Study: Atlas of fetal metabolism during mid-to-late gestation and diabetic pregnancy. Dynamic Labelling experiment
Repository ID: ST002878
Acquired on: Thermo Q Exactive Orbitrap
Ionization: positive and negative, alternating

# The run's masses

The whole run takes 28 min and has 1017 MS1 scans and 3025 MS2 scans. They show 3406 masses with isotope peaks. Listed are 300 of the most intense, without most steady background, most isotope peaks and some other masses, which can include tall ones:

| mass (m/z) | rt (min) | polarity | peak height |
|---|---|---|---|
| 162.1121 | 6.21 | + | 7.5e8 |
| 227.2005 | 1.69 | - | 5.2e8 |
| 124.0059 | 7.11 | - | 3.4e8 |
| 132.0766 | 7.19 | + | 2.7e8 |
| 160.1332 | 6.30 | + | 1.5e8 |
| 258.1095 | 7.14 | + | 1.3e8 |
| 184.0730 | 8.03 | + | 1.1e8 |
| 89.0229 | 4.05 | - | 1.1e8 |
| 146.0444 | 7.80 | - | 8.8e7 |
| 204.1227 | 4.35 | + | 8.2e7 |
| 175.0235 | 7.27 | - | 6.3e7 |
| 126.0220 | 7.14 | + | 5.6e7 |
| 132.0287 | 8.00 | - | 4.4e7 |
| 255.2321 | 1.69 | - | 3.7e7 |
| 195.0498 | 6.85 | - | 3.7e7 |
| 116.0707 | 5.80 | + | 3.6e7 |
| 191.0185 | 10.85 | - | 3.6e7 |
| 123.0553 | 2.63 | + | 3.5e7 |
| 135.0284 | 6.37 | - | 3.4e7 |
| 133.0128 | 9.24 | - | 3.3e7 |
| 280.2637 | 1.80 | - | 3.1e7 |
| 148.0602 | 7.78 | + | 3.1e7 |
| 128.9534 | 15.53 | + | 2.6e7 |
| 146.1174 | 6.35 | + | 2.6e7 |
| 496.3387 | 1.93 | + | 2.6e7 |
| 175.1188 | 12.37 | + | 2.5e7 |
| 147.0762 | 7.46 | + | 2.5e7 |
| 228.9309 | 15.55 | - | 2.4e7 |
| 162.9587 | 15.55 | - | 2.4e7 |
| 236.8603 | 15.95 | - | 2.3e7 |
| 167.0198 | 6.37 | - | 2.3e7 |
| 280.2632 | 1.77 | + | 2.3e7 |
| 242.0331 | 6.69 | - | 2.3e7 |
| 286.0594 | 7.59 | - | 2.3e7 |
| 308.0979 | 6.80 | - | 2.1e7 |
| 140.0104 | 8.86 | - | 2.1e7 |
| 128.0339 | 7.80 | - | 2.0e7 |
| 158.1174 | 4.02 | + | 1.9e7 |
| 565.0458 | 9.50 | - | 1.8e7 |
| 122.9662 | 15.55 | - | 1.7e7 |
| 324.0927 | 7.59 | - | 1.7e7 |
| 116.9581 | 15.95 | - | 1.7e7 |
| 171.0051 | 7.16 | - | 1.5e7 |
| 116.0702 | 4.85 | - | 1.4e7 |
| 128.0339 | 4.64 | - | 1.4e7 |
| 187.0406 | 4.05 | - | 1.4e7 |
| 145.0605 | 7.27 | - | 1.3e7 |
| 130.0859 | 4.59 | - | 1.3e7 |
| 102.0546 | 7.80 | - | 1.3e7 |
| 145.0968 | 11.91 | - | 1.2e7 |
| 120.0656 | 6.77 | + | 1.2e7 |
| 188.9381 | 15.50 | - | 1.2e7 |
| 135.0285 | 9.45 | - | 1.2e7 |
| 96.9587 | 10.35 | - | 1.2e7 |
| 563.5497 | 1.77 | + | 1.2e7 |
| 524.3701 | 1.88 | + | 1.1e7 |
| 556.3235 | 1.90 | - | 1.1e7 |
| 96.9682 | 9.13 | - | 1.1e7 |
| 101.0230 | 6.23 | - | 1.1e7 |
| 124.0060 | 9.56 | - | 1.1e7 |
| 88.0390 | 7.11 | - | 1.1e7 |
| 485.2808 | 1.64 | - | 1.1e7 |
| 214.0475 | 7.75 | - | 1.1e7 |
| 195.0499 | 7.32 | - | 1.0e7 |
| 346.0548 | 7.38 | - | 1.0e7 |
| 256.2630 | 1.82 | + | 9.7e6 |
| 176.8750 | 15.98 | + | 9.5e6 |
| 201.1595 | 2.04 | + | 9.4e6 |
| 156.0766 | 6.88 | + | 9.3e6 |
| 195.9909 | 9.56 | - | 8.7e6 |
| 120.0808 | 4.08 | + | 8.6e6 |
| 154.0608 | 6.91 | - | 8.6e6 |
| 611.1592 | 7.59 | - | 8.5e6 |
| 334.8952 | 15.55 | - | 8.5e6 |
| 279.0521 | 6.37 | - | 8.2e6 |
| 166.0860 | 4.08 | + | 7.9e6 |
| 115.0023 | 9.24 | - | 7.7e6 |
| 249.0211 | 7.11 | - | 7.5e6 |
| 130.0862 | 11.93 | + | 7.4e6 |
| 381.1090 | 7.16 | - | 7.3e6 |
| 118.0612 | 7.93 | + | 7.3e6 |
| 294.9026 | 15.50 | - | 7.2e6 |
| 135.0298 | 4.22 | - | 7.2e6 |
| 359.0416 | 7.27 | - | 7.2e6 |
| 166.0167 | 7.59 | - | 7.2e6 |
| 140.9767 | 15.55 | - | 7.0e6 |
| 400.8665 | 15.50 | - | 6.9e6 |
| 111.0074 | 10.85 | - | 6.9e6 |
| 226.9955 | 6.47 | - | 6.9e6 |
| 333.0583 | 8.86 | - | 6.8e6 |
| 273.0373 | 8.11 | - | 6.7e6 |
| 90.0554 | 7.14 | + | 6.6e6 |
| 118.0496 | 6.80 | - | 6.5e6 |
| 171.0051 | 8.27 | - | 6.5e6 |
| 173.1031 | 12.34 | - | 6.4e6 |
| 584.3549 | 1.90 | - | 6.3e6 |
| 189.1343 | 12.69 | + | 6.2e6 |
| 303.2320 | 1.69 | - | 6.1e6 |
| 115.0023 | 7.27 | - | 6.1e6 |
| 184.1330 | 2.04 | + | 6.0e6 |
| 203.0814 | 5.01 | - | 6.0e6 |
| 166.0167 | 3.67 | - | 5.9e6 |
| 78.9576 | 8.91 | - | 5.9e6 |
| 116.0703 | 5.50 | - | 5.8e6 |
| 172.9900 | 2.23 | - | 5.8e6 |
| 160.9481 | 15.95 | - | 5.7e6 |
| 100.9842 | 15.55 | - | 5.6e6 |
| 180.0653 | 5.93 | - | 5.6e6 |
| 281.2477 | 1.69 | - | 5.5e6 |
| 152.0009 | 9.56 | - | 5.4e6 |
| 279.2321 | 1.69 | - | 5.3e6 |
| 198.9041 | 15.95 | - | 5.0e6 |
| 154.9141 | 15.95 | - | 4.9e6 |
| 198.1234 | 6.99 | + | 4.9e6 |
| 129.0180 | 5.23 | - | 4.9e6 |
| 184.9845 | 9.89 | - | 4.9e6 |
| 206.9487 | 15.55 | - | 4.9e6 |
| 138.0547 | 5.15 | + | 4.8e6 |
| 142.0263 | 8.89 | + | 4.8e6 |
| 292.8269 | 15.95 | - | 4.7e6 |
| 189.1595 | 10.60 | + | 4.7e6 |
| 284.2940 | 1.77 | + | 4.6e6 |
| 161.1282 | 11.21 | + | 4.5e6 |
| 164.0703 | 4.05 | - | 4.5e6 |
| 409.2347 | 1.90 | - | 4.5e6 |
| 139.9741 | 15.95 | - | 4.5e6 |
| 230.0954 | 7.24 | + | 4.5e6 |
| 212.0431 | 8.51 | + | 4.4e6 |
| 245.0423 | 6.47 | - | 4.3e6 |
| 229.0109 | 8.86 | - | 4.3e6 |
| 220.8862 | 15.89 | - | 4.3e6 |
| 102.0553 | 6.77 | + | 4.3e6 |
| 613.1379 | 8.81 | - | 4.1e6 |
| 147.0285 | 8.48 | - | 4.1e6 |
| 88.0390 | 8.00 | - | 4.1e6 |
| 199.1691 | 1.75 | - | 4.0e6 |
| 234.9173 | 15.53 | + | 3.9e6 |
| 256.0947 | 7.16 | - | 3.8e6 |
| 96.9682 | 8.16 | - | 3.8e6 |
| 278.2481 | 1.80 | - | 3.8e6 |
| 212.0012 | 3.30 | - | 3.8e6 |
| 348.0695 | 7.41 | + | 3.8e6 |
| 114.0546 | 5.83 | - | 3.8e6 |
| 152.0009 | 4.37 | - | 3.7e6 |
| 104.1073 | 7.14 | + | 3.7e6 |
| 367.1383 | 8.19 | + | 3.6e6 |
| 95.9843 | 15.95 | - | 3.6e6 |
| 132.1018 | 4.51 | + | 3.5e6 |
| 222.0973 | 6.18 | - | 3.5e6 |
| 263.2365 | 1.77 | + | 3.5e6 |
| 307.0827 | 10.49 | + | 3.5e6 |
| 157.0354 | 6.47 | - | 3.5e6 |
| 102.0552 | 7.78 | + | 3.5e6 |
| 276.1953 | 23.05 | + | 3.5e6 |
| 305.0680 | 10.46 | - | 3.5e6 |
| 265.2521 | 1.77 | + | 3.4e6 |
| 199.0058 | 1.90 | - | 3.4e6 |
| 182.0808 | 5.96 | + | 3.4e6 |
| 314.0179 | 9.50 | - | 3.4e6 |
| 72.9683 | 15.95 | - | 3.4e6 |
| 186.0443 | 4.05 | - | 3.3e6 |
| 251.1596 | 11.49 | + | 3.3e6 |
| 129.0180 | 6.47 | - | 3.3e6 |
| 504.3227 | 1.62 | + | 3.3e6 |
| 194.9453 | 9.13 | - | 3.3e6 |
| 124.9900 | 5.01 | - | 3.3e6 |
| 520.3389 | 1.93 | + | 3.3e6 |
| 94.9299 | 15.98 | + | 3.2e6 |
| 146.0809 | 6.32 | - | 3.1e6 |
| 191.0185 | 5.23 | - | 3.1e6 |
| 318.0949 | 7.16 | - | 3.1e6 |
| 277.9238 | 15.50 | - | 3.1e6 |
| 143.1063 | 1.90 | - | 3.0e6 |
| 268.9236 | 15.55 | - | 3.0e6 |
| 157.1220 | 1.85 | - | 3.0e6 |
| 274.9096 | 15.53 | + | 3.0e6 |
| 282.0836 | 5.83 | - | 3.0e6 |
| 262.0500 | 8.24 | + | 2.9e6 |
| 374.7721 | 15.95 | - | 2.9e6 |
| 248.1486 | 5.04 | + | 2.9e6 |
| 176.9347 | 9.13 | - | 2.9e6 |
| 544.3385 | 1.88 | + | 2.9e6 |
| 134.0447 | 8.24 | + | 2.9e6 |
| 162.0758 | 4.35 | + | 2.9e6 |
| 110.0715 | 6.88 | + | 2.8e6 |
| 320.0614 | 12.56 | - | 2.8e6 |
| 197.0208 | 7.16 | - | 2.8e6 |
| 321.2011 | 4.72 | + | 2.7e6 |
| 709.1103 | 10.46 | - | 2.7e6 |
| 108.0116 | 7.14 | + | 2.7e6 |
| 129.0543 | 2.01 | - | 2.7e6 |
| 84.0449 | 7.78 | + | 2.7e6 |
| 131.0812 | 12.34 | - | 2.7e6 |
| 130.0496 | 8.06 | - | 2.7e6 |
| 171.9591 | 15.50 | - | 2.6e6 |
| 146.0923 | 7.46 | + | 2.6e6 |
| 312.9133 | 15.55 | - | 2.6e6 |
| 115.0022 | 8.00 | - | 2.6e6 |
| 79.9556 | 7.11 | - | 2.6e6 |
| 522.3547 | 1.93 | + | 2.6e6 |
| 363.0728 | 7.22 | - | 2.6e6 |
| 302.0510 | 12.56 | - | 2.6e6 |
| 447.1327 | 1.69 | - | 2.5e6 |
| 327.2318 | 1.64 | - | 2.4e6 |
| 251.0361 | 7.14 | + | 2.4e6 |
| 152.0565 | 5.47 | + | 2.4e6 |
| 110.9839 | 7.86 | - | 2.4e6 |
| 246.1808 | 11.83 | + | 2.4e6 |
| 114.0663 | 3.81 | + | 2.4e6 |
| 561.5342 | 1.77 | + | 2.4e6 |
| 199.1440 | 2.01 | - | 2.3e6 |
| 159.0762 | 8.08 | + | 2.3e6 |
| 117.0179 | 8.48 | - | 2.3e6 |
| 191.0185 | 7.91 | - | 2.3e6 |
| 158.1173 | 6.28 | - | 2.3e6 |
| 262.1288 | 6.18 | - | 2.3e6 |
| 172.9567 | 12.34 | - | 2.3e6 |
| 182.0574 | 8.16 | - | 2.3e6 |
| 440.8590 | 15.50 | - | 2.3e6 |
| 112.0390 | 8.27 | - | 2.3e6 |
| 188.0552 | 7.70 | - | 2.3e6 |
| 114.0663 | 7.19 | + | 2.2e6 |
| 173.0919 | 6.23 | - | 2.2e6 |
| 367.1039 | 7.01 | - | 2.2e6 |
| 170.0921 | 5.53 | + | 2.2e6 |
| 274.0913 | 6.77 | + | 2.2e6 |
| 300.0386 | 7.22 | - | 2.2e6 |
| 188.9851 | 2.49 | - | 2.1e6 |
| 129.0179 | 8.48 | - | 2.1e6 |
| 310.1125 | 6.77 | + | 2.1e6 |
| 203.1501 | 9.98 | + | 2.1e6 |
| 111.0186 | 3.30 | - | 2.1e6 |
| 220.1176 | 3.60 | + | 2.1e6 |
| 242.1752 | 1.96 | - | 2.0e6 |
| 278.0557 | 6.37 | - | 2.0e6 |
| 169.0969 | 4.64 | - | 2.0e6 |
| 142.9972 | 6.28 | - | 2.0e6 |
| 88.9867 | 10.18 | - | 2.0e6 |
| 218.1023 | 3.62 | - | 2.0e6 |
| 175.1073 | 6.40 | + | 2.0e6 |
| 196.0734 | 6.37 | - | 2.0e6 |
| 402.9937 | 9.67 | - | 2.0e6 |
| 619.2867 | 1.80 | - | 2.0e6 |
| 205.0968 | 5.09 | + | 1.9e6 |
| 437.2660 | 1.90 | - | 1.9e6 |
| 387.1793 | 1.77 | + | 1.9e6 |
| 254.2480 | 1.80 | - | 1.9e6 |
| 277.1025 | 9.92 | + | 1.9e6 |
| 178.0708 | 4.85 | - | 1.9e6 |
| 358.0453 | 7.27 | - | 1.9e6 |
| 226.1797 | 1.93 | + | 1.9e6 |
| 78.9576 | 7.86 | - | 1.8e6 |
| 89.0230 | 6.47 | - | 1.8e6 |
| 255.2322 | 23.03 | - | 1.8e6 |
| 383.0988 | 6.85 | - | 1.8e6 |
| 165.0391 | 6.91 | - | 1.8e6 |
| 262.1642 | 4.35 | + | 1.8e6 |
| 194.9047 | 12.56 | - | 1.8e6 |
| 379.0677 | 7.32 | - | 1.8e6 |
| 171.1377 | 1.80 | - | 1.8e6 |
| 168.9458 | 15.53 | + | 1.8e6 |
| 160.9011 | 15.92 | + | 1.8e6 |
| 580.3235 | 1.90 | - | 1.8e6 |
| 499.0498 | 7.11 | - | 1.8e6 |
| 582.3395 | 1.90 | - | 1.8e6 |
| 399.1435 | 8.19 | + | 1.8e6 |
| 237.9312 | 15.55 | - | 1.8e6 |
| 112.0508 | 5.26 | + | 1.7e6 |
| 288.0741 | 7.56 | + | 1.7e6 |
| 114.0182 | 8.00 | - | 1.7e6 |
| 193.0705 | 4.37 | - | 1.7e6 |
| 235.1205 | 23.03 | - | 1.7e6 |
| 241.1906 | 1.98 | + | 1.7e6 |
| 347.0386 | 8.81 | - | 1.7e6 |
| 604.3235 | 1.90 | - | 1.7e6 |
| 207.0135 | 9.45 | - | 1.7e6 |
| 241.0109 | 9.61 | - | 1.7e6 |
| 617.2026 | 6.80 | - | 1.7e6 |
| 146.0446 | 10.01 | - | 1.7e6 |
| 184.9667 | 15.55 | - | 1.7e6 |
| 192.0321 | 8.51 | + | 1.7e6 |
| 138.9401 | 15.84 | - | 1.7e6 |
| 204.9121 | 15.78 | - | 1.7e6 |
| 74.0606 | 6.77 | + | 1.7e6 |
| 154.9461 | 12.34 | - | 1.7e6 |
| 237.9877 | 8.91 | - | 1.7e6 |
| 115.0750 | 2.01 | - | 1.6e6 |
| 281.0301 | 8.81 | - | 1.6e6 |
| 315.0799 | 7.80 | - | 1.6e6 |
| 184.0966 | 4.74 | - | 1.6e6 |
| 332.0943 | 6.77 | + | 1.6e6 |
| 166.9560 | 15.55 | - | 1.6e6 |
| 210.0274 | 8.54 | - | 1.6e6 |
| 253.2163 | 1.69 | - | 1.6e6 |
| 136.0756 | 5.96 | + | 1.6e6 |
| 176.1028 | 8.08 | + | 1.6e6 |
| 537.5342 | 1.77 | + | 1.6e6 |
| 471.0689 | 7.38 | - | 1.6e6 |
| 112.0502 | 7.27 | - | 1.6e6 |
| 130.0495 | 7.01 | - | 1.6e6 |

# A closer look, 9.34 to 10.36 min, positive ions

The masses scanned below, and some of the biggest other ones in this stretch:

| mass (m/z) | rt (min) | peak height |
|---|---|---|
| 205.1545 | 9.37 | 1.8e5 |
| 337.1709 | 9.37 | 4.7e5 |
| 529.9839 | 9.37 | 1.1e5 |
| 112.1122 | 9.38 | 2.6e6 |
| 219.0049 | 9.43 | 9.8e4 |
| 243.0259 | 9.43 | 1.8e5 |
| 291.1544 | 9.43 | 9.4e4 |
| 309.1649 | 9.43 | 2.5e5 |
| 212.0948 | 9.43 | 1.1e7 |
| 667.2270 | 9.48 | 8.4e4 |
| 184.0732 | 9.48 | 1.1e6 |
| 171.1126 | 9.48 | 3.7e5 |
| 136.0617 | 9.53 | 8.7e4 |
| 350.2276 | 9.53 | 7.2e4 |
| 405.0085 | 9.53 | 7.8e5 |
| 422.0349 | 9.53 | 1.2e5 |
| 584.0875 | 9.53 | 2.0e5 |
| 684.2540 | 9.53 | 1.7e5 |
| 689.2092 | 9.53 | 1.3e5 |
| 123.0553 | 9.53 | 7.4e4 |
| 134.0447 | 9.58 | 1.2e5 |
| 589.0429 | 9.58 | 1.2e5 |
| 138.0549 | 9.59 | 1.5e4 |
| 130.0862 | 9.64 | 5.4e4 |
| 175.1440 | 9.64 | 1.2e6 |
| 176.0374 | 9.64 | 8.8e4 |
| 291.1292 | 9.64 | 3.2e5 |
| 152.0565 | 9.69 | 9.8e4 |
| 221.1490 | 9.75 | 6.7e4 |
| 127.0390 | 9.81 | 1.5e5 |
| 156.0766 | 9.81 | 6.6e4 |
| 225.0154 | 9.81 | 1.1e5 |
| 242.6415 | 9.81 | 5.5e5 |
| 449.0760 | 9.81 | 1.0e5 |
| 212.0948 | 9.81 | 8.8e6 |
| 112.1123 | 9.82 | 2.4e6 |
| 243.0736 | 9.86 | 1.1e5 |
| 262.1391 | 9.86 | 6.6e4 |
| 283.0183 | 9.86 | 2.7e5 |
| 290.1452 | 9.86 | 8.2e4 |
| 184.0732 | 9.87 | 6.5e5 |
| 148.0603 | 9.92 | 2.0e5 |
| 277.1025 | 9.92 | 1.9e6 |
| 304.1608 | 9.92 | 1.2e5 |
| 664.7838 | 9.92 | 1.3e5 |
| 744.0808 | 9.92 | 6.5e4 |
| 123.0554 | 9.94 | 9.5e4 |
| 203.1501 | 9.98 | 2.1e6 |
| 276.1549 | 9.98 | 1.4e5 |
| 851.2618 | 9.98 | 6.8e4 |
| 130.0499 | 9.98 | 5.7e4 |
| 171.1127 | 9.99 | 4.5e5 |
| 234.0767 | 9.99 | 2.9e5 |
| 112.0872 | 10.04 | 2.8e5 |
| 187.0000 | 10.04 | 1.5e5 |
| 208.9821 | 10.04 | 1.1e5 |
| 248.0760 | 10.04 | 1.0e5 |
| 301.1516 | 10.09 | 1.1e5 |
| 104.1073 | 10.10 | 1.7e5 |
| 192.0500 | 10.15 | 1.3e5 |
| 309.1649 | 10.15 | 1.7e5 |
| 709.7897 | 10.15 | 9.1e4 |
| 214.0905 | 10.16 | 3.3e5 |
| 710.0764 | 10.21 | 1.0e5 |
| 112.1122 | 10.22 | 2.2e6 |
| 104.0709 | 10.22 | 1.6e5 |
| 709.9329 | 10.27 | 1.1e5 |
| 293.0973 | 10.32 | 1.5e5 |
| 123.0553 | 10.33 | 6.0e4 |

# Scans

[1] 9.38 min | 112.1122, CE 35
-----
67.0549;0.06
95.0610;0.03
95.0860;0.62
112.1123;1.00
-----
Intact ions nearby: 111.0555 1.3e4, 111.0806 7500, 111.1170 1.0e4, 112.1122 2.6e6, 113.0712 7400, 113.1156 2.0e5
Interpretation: The ion is C7H14N+.
Fragment ions: 67.0549 C5H7+ | 95.0860 C7H11+ | 112.1123 C7H14N+ precursor

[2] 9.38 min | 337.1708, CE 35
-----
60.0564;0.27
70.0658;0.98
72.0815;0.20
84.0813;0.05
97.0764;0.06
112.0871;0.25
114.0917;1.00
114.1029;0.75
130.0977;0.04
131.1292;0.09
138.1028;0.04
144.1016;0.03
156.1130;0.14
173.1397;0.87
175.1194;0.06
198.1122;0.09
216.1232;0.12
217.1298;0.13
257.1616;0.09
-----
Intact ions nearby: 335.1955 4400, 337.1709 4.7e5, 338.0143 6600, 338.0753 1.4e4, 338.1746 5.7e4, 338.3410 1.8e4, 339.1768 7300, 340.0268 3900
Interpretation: Best ion formula, uncertain: C12H25N4O7+.
Fragment ions: 70.0658 C4H8N+ | 72.0815 C4H10N+ | 84.0813 C5H10N+ | 97.0764 C5H9N2+ | 112.0871 C5H10N3+ | 114.0917 C6H12NO+ | 114.1029 C5H12N3+ | 131.1292 C5H15N4+ | 138.1028 C7H12N3+ | 156.1130 C7H14N3O+ | 173.1397 C7H17N4O+ | 175.1194 C6H15N4O2+ | 198.1122 C10H16NO3+ | 216.1232 C10H18NO4+ | 217.1298 C8H17N4O3+ | 257.1616 C11H21N4O3+

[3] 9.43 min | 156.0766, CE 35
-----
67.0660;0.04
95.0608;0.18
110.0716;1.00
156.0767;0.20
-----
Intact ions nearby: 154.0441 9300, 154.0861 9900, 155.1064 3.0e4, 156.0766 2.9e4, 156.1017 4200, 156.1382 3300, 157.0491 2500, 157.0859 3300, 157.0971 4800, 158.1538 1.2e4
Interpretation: C6H10N3O2+; most likely C6H9N3O2 as [M+H]+. No structure assigned.
Chance of each structure for C6H9N3O2 [M+H]+: histidine, NC(Cc1c[nH]cn1)C(=O)O (0.38) | 3-Imidazolyl-alanine, NC(Cc1ncc[nH]1)C(=O)O (0.07) | Cc1ncc(N)n1CC(=O)O (in silico) (0.04) | not listed (0.51)
Fragment ions: 95.0608 C5H7N2+ | 110.0716 C5H8N3+ | 156.0767 C6H10N3O2+ precursor

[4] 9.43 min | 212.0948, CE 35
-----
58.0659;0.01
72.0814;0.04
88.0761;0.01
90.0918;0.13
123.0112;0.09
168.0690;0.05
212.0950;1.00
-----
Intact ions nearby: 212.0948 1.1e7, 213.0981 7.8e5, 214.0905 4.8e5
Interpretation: The ion is C7H18NO4S+. Likely class: Organic sulfonic acids and derivatives.
Fragment ions: 58.0659 C3H8N+ | 72.0814 C4H10N+ | 90.0918 C4H12NO+ | 123.0112 C3H7O3S+ | 168.0690 C5H14NO3S+ | 212.0950 C7H18NO4S+ precursor

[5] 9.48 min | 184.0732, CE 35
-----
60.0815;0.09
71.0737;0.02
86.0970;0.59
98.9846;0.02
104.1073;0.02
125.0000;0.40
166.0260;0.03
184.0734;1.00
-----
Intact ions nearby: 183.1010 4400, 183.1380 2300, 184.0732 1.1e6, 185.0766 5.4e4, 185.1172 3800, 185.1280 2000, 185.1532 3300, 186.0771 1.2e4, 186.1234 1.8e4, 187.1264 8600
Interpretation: The ion is C5H15NO4P+.
Fragment ions: 60.0815 C3H10N+ | 86.0970 C5H12N+ | 104.1073 C5H14NO+ | 125.0000 C2H6O4P+ | 184.0734 C5H15NO4P+ precursor

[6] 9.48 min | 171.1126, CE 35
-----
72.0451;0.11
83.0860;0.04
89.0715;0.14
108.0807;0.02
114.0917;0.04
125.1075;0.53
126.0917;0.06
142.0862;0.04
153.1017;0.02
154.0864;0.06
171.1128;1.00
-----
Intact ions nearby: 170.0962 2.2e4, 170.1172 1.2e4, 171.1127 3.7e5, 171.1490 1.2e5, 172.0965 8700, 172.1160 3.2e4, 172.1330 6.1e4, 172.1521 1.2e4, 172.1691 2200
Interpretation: The ion is C8H15N2O2+.
Fragment ions: 72.0451 C3H6NO+ | 83.0860 C6H11+ | 89.0715 C3H9N2O+ | 114.0917 C6H12NO+ | 125.1075 C7H13N2+ | 126.0917 C7H12NO+ | 142.0862 C7H12NO2+ | 153.1017 C8H13N2O+ | 154.0864 C8H12NO2+ | 171.1128 C8H15N2O2+ precursor

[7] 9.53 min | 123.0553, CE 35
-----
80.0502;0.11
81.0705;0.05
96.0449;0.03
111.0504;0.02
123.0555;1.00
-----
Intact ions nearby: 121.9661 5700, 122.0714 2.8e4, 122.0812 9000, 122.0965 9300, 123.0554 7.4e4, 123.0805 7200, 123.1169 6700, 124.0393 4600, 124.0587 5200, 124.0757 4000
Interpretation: Tentatively Nicotinamide, NC(=O)c1cccnc1 or a related isomer (C6H6N2O, [M+H]+). Likely class: Pyridines and derivatives.
Chance of each structure for C6H6N2O [M+H]+: Nicotinamide, NC(=O)c1cccnc1 (0.49) | Isonicotinamide, NC(=O)c1ccncc1 (0.15) | not listed (0.36)
Fragment ions: 80.0502 C5H6N+ | 96.0449 C5H6NO+ | 123.0555 C6H7N2O+ precursor

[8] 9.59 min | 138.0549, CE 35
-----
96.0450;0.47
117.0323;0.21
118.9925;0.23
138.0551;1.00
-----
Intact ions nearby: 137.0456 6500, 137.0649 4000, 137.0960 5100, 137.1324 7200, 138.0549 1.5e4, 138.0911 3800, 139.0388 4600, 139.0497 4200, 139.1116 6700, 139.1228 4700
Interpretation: The ion is C7H8NO2+.
Fragment ions: 96.0450 C5H6NO+ | 138.0551 C7H8NO2+ precursor

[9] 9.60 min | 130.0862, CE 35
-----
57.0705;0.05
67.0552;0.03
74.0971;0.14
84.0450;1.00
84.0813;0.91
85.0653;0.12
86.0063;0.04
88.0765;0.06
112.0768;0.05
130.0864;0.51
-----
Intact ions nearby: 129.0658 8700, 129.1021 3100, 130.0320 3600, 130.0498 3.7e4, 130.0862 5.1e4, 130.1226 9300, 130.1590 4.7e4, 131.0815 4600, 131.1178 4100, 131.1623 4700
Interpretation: C6H12NO2+; most likely C6H11NO2 as [M+H]+. No structure assigned. Likely class: Carboxylic acids and derivatives. The spectrum may be mixed.
Chance of each structure for C6H11NO2 [M+H]+: Pipecolic acid, O=C(O)C1CCCCN1 (0.26) | cycloleucine, NC1(C(=O)O)CCCC1 (0.08) | N-Methyl-L-proline, CN1CCCC1C(=O)O (0.03) | not listed (0.63)
Fragment ions: 57.0705 C4H9+ | 74.0971 C4H12N+ | 84.0450 C4H6NO+ | 84.0813 C5H10N+ | 85.0653 C5H9O+ | 88.0765 C4H10NO+ | 130.0864 C6H12NO2+ precursor

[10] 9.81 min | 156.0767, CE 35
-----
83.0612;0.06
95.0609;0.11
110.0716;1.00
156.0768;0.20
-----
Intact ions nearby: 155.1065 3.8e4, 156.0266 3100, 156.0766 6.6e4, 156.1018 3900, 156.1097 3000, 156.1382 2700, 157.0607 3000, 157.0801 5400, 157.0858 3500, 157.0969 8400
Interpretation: C6H9N3O2, seen as [M+H]+; assigned to histidine, NC(Cc1c[nH]cn1)C(=O)O. Likely class: Carboxylic acids and derivatives.
Chance of each structure for C6H9N3O2 [M+H]+: histidine, NC(Cc1c[nH]cn1)C(=O)O (0.95) | not listed (0.05)
Fragment ions: 83.0612 C4H7N2+ | 95.0609 C5H7N2+ | 110.0716 C5H8N3+ histidine immonium | 156.0768 C6H10N3O2+ precursor

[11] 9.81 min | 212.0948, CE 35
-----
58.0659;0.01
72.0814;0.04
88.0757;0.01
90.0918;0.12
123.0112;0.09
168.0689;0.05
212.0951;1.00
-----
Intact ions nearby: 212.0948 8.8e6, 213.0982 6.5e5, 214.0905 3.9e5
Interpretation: The ion is C7H18NO4S+. Likely class: Organic sulfonic acids and derivatives.
Fragment ions: 58.0659 C3H8N+ | 72.0814 C4H10N+ | 88.0757 C4H10NO+ | 90.0918 C4H12NO+ | 123.0112 C3H7O3S+ | 168.0689 C5H14NO3S+ | 212.0951 C7H18NO4S+ precursor

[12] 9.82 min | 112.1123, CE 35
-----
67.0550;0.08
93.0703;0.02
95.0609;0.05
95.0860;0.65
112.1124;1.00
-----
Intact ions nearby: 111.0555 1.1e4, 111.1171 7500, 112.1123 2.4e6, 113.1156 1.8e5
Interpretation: The ion is C7H14N+.
Fragment ions: 67.0550 C5H7+ | 95.0860 C7H11+ | 112.1124 C7H14N+ precursor

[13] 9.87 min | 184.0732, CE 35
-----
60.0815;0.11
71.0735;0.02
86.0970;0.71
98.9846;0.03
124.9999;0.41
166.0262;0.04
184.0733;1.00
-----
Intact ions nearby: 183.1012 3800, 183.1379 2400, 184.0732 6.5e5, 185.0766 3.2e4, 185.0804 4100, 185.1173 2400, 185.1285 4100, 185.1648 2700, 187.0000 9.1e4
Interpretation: The ion is C5H15NO4P+.
Fragment ions: 60.0815 C3H10N+ | 86.0970 C5H12N+ | 98.9846 H4O4P+ | 124.9999 C2H6O4P+ | 184.0733 C5H15NO4P+ precursor

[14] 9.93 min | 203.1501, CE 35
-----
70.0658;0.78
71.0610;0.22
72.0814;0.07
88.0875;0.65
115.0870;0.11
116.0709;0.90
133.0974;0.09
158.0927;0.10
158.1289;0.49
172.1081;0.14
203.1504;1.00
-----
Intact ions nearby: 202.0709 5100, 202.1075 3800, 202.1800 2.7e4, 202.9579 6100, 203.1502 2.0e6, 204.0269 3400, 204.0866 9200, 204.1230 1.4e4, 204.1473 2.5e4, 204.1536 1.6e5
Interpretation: Tentatively Symmetric dimethylarginine, CN=C(NC)NCCCC(N)C(=O)O or a related isomer (C8H18N4O2, [M+H]+). Likely class: Carboxylic acids and derivatives.
Chance of each structure for C8H18N4O2 [M+H]+: Symmetric dimethylarginine, CN=C(NC)NCCCC(N)C(=O)O (0.26) | N,N-dimethylarginine, [H]N=C(NCCCC(N)C(=O)O)N(C)C (0.12) | not listed (0.62)
Fragment ions: 70.0658 C4H8N+ | 71.0610 C3H7N2+ | 72.0814 C4H10N+ | 88.0875 C3H10N3+ | 115.0870 C5H11N2O+ | 116.0709 C5H10NO2+ | 133.0974 C5H13N2O2+ | 158.0927 C6H12N3O2+ | 158.1289 C7H16N3O+ | 172.1081 C7H14N3O2+ | 203.1504 C8H19N4O2+ precursor

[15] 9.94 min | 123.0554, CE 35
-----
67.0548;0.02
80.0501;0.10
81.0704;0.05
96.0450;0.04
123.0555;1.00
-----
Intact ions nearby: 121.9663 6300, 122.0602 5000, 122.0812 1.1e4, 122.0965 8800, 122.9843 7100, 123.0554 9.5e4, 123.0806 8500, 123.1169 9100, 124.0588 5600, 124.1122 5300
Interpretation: Tentatively Nicotinamide, NC(=O)c1cccnc1 or a related isomer (C6H6N2O, [M+H]+). Likely class: Pyridines and derivatives.
Chance of each structure for C6H6N2O [M+H]+: Nicotinamide, NC(=O)c1cccnc1 (0.39) | Isonicotinamide, NC(=O)c1ccncc1 (0.08) | not listed (0.53)
Fragment ions: 67.0548 C5H7+ | 80.0501 C5H6N+ | 96.0450 C5H6NO+ | 123.0555 C6H7N2O+ precursor

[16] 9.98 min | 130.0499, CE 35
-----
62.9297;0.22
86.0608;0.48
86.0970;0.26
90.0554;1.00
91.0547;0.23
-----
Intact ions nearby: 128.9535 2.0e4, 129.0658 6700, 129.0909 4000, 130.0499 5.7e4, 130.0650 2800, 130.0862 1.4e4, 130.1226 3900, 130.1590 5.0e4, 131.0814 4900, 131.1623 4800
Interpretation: Best ion formula, uncertain: C5H8NO3+. The spectrum may be mixed.
Fragment ions: 86.0608 C4H8NO+

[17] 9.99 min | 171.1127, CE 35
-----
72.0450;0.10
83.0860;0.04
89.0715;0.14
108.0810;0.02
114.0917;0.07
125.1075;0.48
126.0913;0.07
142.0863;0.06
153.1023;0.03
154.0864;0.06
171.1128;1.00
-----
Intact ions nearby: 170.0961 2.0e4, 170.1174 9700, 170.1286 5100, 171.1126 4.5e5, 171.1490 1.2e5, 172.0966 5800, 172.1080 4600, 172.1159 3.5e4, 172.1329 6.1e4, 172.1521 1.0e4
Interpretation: The ion is C8H15N2O2+.
Fragment ions: 72.0450 C3H6NO+ | 83.0860 C6H11+ | 89.0715 C3H9N2O+ | 108.0810 C7H10N+ | 114.0917 C6H12NO+ | 125.1075 C7H13N2+ | 126.0913 C7H12NO+ | 142.0863 C7H12NO2+ | 153.1023 C8H13N2O+ | 154.0864 C8H12NO2+ | 171.1128 C8H15N2O2+ precursor

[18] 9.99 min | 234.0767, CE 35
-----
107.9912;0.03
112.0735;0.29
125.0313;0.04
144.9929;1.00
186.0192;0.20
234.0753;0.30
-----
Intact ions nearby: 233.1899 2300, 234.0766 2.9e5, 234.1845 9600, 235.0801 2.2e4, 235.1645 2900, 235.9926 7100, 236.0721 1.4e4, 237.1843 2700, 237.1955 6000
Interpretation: Tentatively C[N+](C)(CCO)CCCS(=O)(=O)[O-] (C7H17NO4S, [M+Na]+). Likely class: Organic sulfonic acids and derivatives.
Chance of each structure for C7H17NO4S [M+Na]+: C[N+](C)(CCO)CCCS(=O)(=O)[O-] (0.52) | not listed (0.48)
Fragment ions: 112.0735 C4H11NNaO+ | 144.9929 C3H6NaO3S+ | 234.0753 C7H17NNaO4S+ precursor

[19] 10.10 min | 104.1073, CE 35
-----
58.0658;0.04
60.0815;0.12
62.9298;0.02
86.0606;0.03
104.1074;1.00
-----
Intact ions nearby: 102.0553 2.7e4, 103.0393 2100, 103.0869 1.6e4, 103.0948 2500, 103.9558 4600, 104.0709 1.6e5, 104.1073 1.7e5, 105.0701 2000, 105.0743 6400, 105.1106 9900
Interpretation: Tentatively Choline, C[N+](C)(C)CCO or a related isomer (C5H14NO, [M]+). The spectrum may be mixed.
Chance of each structure for C5H14NO [M]+: Choline, C[N+](C)(C)CCO (0.37) | not listed (0.63)
Fragment ions: 58.0658 C3H8N+ | 60.0815 C3H10N+ | 104.1074 C5H14NO+ precursor

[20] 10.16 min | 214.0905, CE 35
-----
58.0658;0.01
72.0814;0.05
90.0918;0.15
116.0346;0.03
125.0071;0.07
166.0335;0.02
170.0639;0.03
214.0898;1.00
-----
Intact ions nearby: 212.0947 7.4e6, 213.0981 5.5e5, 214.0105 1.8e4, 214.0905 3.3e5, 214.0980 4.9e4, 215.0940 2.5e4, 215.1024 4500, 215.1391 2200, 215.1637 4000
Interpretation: Best ion formula, uncertain: C7H18NO4S+. What was isolated is the M+2 isotope of that ion.

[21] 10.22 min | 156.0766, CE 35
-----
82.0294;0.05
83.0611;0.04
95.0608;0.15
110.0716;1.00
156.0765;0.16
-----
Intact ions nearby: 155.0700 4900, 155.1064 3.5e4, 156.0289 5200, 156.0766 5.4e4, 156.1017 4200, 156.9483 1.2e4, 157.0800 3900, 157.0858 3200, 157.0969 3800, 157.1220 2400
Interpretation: C6H9N3O2, seen as [M+H]+; assigned to histidine, NC(Cc1c[nH]cn1)C(=O)O. Likely class: Carboxylic acids and derivatives.
Chance of each structure for C6H9N3O2 [M+H]+: histidine, NC(Cc1c[nH]cn1)C(=O)O (0.95) | not listed (0.05)
Fragment ions: 82.0294 C4H4NO+ | 95.0608 C5H7N2+ | 110.0716 C5H8N3+ histidine immonium | 156.0765 C6H10N3O2+ precursor

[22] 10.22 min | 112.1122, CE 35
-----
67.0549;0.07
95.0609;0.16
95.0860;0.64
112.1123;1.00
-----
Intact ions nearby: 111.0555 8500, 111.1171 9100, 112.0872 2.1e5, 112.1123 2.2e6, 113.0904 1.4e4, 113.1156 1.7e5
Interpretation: The ion is C7H14N+.
Fragment ions: 67.0549 C5H7+ | 95.0860 C7H11+ | 112.1123 C7H14N+ precursor

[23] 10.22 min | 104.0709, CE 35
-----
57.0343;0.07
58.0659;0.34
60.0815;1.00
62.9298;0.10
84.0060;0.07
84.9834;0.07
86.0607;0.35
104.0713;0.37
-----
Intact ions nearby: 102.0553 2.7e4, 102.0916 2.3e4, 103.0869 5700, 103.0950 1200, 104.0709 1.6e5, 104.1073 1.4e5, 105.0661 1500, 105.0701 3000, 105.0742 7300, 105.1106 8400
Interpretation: [M+H]+ of C4H9NO2; probably 3-aminoisobutanoic acid, CC(CN)C(=O)O or a near isomer. Likely class: Carboxylic acids and derivatives.
Chance of each structure for C4H9NO2 [M+H]+: 3-aminoisobutanoic acid, CC(CN)C(=O)O (0.46) | not listed (0.54)
Fragment ions: 57.0343 C3H5O+ | 58.0659 C3H8N+ | 60.0815 C3H10N+ | 86.0607 C4H8NO+ | 104.0713 C4H10NO2+ precursor

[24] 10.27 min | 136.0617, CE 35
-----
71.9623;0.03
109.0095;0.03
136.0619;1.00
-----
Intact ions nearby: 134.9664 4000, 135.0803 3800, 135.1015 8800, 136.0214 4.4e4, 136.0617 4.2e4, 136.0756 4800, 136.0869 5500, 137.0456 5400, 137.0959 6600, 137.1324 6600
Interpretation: Best ion formula, uncertain: C5H6N5+. May be an in-source fragment. The spectrum may be mixed.

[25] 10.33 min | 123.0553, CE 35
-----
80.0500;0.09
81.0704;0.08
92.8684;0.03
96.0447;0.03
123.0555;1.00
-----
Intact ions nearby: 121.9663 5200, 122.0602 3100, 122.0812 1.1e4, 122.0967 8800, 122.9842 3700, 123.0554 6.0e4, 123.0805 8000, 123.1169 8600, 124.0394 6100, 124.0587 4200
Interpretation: Best ion formula, uncertain: C6H7N2O+.
Chance of each structure for C6H6N2O [M+H]+: Nicotinamide, NC(=O)c1cccnc1 (0.09) | Isonicotinamide, NC(=O)c1ccncc1 (0.09) | not listed (0.82)
Fragment ions: 80.0500 C5H6N+ | 96.0447 C5H6NO+ | 123.0555 C6H7N2O+ precursor

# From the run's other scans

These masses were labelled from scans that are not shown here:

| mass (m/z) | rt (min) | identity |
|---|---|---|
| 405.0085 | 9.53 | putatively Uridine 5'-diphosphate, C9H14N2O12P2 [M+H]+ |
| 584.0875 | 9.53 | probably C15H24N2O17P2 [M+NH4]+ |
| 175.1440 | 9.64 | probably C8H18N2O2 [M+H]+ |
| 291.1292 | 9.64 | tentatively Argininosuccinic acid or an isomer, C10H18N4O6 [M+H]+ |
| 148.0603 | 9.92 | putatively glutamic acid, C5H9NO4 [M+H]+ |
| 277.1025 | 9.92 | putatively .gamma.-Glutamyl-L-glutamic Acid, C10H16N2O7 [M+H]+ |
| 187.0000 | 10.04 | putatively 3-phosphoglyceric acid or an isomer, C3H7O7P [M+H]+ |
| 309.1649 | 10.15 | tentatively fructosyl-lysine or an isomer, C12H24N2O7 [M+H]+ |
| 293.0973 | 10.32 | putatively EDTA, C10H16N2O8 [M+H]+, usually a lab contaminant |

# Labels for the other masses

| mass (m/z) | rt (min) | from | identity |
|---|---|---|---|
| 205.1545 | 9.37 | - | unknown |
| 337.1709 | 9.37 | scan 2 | tentatively C12H25N4O7+ |
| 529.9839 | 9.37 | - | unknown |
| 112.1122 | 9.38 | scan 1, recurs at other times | C7H14N+ (perhaps background, or a peak's tail) |
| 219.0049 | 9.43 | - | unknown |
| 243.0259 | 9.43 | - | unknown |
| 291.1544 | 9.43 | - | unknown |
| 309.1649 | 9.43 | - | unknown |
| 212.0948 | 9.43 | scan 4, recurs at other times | C7H18NO4S+ (perhaps background, or a peak's tail) |
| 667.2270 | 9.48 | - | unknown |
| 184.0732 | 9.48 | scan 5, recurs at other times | C5H15NO4P+ (perhaps background, or a peak's tail) |
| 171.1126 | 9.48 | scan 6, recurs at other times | C8H15N2O2+ (perhaps background, or a peak's tail) |
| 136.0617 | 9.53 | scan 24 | tentatively C5H6N5+ (the spectrum may be mixed) |
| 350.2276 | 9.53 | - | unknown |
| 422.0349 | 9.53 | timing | probably [M+NH4]+ of the molecule that gives 405.0085 (putatively Uridine 5'-diphosphate) |
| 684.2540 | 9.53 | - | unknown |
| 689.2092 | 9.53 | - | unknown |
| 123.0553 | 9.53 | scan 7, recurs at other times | tentatively Nicotinamide or an isomer, C6H6N2O [M+H]+ (perhaps background, or a peak's tail) |
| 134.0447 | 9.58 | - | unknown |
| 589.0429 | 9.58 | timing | probably [M+Na]+ of the molecule that gives 584.0875 (C15H24N2O17P2) |
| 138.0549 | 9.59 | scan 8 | C7H8NO2+ |
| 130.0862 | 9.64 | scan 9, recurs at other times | probably C6H11NO2 [M+H]+ (the spectrum may be mixed) (perhaps background, or a peak's tail) |
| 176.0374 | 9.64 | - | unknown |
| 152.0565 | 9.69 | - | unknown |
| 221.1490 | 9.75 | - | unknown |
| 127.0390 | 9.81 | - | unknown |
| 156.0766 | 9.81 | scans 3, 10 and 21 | histidine, C6H9N3O2 [M+H]+ |
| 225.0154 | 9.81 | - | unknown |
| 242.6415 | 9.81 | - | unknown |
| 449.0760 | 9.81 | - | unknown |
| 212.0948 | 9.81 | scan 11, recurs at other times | C7H18NO4S+ (perhaps background, or a peak's tail) |
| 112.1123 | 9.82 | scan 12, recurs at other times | C7H14N+ (perhaps background, or a peak's tail) |
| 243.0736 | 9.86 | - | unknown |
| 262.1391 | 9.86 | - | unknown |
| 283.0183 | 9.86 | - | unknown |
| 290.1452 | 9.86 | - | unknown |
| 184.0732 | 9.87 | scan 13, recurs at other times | C5H15NO4P+ (perhaps background, or a peak's tail) |
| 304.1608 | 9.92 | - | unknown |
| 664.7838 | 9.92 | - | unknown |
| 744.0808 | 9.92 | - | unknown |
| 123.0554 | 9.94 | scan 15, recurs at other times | tentatively Nicotinamide or an isomer, C6H6N2O [M+H]+ (perhaps background, or a peak's tail) |
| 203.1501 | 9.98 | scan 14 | tentatively Symmetric dimethylarginine or an isomer, C8H18N4O2 [M+H]+ |
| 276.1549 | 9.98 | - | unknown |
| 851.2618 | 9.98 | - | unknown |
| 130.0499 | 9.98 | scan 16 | tentatively C5H8NO3+ (the spectrum may be mixed) |
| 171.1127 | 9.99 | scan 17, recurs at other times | C8H15N2O2+ (perhaps background, or a peak's tail) |
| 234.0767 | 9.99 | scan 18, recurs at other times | tentatively C[N+](C)(CCO)CCCS(=O)(=O)[O-], C7H17NO4S [M+Na]+, usually a lab contaminant (perhaps background, or a peak's tail) |
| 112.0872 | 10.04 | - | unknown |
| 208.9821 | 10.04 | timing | probably [M+Na]+ of the molecule that gives 187.0000 (putatively 3-phosphoglyceric acid or an isomer) |
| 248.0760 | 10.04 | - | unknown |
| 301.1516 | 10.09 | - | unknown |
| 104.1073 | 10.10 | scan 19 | tentatively Choline or an isomer, C5H14NO [M]+ (the spectrum may be mixed) |
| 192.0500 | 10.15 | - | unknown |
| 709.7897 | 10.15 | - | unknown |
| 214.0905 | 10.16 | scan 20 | perhaps an isotope peak of C7H18NO4S+ |
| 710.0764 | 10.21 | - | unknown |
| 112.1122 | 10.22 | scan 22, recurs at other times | C7H14N+ (perhaps background, or a peak's tail) |
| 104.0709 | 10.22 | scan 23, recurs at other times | likely 3-aminoisobutanoic acid or an isomer, C4H9NO2 [M+H]+ (perhaps background, or a peak's tail) |
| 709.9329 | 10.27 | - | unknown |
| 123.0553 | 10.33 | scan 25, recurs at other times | tentatively C6H7N2O+ (perhaps background, or a peak's tail) |

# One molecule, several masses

- At 9.53 min, 2 masses probably come from one molecule, putatively Uridine 5'-diphosphate (C9H14N2O12P2): 405.0085 [M+H]+ and 422.0349 [M+NH4]+.
- At 9.53 min, 2 masses probably come from one molecule, C15H24N2O17P2: 584.0875 [M+NH4]+ and 589.0429 [M+Na]+.
- At 10.04 min, 2 masses probably come from one molecule, putatively 3-phosphoglyceric acid or an isomer (C3H7O7P): 187.0000 [M+H]+ and 208.9821 [M+Na]+.